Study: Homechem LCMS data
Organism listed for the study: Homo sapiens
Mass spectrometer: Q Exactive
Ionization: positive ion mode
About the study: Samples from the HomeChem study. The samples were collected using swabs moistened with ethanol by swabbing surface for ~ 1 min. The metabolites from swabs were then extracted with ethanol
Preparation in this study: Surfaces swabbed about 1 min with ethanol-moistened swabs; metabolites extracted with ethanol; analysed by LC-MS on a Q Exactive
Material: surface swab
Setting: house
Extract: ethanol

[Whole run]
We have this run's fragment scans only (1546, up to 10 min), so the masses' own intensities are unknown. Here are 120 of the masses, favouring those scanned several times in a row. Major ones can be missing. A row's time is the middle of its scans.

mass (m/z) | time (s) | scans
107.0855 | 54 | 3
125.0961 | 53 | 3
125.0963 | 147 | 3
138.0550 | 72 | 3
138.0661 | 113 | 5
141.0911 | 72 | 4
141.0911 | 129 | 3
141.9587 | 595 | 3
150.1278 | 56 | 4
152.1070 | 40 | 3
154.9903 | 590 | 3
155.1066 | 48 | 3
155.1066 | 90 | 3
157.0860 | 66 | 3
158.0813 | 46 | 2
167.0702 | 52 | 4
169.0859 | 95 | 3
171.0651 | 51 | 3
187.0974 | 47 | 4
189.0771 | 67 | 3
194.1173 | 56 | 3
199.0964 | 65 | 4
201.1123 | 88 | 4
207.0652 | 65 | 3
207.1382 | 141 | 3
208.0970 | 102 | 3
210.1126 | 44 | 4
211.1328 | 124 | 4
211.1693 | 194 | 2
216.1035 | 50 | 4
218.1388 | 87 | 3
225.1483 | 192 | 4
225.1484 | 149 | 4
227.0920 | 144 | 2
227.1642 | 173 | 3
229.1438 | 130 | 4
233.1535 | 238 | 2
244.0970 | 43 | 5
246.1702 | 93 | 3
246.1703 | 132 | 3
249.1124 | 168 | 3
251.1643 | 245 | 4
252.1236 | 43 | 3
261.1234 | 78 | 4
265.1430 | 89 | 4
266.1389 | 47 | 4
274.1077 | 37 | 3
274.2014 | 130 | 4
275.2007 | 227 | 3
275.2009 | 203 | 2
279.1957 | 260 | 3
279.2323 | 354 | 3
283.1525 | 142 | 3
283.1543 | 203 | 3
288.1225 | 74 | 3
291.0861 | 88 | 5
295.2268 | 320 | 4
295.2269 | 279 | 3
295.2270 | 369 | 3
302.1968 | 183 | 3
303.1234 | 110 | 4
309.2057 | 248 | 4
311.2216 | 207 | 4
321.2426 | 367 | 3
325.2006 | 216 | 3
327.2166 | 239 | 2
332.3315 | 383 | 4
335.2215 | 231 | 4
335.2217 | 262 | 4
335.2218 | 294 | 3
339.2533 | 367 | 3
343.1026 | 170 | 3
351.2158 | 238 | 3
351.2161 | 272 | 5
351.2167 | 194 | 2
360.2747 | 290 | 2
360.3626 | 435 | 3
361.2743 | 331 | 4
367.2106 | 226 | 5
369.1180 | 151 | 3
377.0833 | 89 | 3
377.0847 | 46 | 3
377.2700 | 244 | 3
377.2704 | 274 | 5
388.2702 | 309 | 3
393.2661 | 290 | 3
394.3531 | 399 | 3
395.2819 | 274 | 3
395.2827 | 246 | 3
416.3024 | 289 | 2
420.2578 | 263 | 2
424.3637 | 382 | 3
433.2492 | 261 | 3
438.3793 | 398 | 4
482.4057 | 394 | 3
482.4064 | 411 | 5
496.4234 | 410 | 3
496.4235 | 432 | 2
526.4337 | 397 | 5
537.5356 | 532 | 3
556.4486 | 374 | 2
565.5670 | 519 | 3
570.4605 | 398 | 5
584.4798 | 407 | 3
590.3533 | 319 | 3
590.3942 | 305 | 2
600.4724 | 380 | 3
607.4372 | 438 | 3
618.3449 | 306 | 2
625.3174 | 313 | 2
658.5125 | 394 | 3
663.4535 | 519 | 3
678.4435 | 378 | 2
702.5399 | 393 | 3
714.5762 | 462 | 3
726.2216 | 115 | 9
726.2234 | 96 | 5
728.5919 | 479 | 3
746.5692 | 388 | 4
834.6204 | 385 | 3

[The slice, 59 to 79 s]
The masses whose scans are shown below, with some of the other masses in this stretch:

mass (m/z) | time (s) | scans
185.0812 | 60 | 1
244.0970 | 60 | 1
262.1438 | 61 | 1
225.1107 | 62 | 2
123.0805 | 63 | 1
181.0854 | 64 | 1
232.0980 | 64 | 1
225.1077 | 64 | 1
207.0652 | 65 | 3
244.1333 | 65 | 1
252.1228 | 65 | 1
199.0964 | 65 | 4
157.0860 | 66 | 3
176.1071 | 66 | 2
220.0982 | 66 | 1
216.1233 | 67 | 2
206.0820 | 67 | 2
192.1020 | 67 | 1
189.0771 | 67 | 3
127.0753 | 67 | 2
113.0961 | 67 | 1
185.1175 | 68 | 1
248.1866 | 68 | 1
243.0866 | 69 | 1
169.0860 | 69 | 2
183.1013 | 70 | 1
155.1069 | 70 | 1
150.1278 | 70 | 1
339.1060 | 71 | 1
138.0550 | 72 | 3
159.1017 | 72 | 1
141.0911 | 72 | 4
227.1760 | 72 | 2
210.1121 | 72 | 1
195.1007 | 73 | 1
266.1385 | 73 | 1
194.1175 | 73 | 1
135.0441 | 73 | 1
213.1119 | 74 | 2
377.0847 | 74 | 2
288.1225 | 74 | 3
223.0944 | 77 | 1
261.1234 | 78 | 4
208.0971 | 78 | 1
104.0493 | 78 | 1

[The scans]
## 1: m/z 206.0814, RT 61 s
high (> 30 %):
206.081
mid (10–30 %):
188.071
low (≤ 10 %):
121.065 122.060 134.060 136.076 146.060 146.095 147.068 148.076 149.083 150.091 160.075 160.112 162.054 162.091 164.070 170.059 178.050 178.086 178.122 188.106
Composition C11H12NO3+; not identified further. Confidence 0.99.

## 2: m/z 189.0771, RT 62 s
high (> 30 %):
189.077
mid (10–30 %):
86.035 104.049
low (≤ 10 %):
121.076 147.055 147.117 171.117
Likely formula C9H8N4O ([M+H]+, ion C9H9N4O+). Confidence 1.00.
Ranked candidates for C9H8N4O [M+H]+: 4-amino-6-phenyl-1H-1,3,5-triazin-2-one, Nc1nc(-c2ccccc2)[nH]c(=O)n1 (0.48) | something else (0.52)

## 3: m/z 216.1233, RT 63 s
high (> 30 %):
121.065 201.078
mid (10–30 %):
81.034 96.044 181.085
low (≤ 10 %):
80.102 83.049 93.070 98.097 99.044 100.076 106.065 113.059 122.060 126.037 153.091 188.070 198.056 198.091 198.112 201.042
Mass differences fit H2O + NH3 to 181.085. Ion formula probably C10H18NO4+. Confidence 0.89.

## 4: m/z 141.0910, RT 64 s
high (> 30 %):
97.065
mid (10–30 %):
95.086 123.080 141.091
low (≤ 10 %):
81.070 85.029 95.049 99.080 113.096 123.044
Composition C8H13O2+; not identified further. Confidence 1.00.

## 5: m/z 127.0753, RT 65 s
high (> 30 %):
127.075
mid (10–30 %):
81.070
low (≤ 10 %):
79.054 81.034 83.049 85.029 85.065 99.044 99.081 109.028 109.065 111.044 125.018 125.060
Composition C7H11O2+; not identified further. Confidence 1.00.

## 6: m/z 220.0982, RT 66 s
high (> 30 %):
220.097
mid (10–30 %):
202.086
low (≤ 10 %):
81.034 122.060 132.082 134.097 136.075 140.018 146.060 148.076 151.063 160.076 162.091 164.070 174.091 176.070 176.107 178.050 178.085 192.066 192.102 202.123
Composition C12H14NO3+; not identified further. Confidence 0.92.

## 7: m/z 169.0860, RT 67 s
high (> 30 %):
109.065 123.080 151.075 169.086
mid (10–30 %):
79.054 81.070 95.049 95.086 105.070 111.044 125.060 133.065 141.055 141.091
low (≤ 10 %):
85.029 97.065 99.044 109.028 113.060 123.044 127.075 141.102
Composition C9H13O3+; not identified further. Confidence 1.00.

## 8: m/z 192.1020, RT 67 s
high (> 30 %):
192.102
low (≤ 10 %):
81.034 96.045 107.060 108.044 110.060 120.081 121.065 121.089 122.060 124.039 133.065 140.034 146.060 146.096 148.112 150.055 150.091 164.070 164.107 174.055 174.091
Composition C11H14NO2+; not identified further. Confidence 0.98.

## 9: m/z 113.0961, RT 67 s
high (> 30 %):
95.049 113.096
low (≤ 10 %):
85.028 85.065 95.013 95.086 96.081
Mass differences fit H2O to 95.086, C2H4 to 85.065. Likely formula C7H12O ([M+H]+, ion C7H13O+).

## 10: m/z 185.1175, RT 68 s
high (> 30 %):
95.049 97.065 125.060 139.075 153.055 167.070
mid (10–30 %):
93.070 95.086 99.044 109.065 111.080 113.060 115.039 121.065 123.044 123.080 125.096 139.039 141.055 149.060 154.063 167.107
Mass differences fit H2O to 167.107, C2H6O to 139.075, C2H4O2 to 125.096. Likely formula C10H16O3 ([M+H]+, ion C10H17O3+). Confidence 0.85.

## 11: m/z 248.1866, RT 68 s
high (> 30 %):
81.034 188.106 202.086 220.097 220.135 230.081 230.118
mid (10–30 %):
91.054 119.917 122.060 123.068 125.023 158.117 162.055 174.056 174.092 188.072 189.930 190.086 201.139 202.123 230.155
Composition C12H26NO4+; not identified further. A better scan would help confirm this.

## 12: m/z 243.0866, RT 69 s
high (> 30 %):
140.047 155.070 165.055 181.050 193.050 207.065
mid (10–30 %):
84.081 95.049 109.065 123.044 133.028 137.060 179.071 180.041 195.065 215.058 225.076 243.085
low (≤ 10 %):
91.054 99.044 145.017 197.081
Ion C11H15O6+; neutral C11H14O6, RDBE 5; structure open.

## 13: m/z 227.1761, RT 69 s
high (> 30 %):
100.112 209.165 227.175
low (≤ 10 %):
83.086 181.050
Composition C12H23N2O2+; not identified further. Confidence 1.00.

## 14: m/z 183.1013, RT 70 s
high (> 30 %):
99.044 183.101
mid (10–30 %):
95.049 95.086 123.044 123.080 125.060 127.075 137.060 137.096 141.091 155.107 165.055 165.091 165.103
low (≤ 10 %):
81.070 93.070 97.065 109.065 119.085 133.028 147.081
Composition C10H15O3+; not identified further. Confidence 0.97.

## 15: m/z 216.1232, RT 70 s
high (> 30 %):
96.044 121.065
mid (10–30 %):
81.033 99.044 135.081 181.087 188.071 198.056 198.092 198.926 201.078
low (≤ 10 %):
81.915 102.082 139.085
Mass differences fit H2O + NH3 to 181.087. Ion formula probably C10H18NO4+. Confidence 0.89.

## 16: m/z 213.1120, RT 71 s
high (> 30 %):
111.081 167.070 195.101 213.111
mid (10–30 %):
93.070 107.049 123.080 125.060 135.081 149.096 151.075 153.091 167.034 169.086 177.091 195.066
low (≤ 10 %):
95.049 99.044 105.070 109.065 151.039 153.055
Mass differences fit H2O to 195.101, 2 H2O to 177.091, C2H6O to 167.070, C2H4O2 to 153.091. Small ions: 149.096 C10H13O+, 135.081 C9H11O+, 125.060 C7H9O2+, 111.081 C7H11O+, 107.049 C7H7O+.

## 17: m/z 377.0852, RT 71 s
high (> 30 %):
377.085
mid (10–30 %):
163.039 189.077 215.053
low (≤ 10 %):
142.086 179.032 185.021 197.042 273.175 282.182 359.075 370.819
Mass differences fit H2O to 359.075. [M+Na]+ of C16H18O9; best candidate, uncertain: Chlorogenic Acid, O=C(C=Cc1ccc(O)c(O)c1)OC1CC(O)(C(=O)O)CC(O)C1O. Confidence 0.52.
Ranked candidates for C16H18O9 [M+Na]+: Chlorogenic Acid, O=C(C=Cc1ccc(O)c(O)c1)OC1CC(O)(C(=O)O)CC(O)C1O (0.52) | O=C(C=Cc1ccc(O)c(O)c1)OC1CC(O)CC(O)(C(=O)O)C1O (0.04) | O=C(C=Cc1cc(O)cc(O)c1)OC1CC(O)(C(=O)O)CC(O)C1O (0.03) | something else (0.41)

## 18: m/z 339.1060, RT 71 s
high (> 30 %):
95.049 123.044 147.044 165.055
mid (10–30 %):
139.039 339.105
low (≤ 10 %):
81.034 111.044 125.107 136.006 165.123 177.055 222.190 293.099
Composition C16H19O8+; not identified further. Confidence 0.99.

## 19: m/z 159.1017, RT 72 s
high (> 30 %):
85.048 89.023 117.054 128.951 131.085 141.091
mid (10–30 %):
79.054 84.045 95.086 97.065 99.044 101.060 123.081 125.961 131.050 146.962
Mass differences fit H2O to 141.091, 2 H2O to 123.081, C3H6 to 117.054, CH2O2 + H2O to 95.086. Likely formula C8H14O3 ([M+H]+, ion C8H15O3+). Confidence 0.90.

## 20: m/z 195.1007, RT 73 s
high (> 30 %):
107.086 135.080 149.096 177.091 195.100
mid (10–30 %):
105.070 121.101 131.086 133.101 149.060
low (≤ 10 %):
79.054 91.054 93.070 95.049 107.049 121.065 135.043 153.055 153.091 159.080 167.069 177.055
Composition C11H15O3+; not identified further. Confidence 1.00.

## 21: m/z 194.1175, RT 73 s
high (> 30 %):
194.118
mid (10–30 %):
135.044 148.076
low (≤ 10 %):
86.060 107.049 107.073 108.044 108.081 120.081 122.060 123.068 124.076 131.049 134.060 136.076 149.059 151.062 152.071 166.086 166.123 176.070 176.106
Mass differences fit H2O to 176.106, C2H4 to 166.086, C2H6O to 148.076, C3H9N to 135.044. Likely formula C11H15NO2 ([M+H]+, ion C11H16NO2+). Confidence 0.80.
Ranked candidates: isoproterenol, CC(C)NCC(O)c1ccc(O)c(O)c1 as [M+H-H2O]+ (0.05) | 2-phenyl-2-(propylamino)acetic acid, CCCNC(C(=O)O)c1ccccc1 as [M+H]+ (0.05) | 2-phenyl-2-(propan-2-ylamino)acetic acid, CC(C)NC(C(=O)O)c1ccccc1 as [M+H]+ (0.03) | something else (0.87)

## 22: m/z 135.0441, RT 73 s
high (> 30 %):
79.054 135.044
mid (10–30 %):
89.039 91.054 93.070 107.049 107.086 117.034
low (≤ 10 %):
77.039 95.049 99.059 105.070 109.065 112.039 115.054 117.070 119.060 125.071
Mass differences fit H2O to 117.034, CO to 107.049, CO2 to 91.054, CH2O2 to 89.039. Likely formula C8H6O2 ([M+H]+, ion C8H7O2+). Confidence 0.82.
Ranked candidates for C8H6O2 [M+H]+: Phthalide, O=C1OCc2ccccc21 (0.05) | cycloocta-2,5,7-triene-1,4-dione, O=c1ccccc(=O)cc1 (0.05) | 4H-1-benzofuran-2-one, O=C1C=C2CC=CC=C2O1 (0.04) | Phthalaldehyde, O=Cc1ccccc1C=O (0.03) | something else (0.83)

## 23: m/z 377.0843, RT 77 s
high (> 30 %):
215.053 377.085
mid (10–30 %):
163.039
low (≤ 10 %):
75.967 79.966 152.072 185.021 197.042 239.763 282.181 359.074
C16H18O9, seen as [M+Na]+. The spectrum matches Chlorogenic Acid, O=C(C=Cc1ccc(O)c(O)c1)OC1CC(O)(C(=O)O)CC(O)C1O (MSI level 2).

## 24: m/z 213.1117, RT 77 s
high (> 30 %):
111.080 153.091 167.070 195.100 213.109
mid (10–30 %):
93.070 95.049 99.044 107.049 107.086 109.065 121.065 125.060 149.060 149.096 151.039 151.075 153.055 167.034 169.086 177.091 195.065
Mass differences fit H2O to 195.100, C2H6O to 167.070, C2H4O2 to 153.091, CH2O2 + H2O to 149.096. Small ions: 149.096 C10H13O+, 125.060 C7H9O2+, 121.065 C8H9O+, 111.080 C7H11O+, 107.049 C7H7O+.

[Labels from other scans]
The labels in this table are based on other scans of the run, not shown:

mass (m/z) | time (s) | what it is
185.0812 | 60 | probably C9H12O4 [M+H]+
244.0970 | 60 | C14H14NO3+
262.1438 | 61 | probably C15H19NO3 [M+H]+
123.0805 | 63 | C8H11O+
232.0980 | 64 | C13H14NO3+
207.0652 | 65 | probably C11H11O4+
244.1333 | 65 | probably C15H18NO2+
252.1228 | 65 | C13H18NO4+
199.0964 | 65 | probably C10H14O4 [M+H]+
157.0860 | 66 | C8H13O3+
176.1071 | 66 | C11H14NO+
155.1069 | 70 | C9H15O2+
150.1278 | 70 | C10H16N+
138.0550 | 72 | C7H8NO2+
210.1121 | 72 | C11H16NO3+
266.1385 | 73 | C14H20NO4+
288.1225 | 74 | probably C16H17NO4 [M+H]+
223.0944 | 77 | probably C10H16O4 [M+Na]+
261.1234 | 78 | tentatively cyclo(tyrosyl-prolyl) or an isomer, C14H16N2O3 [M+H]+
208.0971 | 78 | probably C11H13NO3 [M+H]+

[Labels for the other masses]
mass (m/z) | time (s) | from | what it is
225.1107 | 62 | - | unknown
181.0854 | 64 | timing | probably [M+H-H2O]+ of the molecule that gives 199.0964 (C10H14O4)
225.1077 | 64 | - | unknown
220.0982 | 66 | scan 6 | C12H14NO3+
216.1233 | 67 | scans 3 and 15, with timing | probably [M+NH4]+ of the molecule that gives 199.0964 (C10H14O4)
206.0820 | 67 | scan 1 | C11H12NO3+
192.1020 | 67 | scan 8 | C11H14NO2+
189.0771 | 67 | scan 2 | probably C9H8N4O [M+H]+
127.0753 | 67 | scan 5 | C7H11O2+
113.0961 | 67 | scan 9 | probably C7H12O [M+H]+
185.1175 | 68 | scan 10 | probably C10H16O3 [M+H]+
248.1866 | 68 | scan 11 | probably C12H26NO4+
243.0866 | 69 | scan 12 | C11H15O6+
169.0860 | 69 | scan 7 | C9H13O3+
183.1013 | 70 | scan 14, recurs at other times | C10H15O3+ (perhaps background, or a peak's tail)
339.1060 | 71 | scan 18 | C16H19O8+
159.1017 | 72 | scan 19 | probably C8H14O3 [M+H]+
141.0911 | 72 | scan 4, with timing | probably [M+H-H2O]+ of the molecule that gives 159.1017 (C8H14O3)
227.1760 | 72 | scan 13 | C12H23N2O2+
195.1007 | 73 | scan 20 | C11H15O3+
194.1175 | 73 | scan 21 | probably C11H15NO2 [M+H]+
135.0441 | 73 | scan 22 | probably C8H6O2 [M+H]+
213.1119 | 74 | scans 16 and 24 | unknown
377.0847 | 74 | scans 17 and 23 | putatively Chlorogenic Acid, C16H18O9 [M+Na]+
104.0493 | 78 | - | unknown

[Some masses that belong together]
- At 65 s, 3 masses probably come from one molecule, C10H14O4: 199.0964 [M+H]+, 216.1233 [M+NH4]+ and 181.0854 [M+H-H2O]+.
- At 72 s, 2 masses probably come from one molecule, C8H14O3: 159.1017 [M+H]+ and 141.0911 [M+H-H2O]+.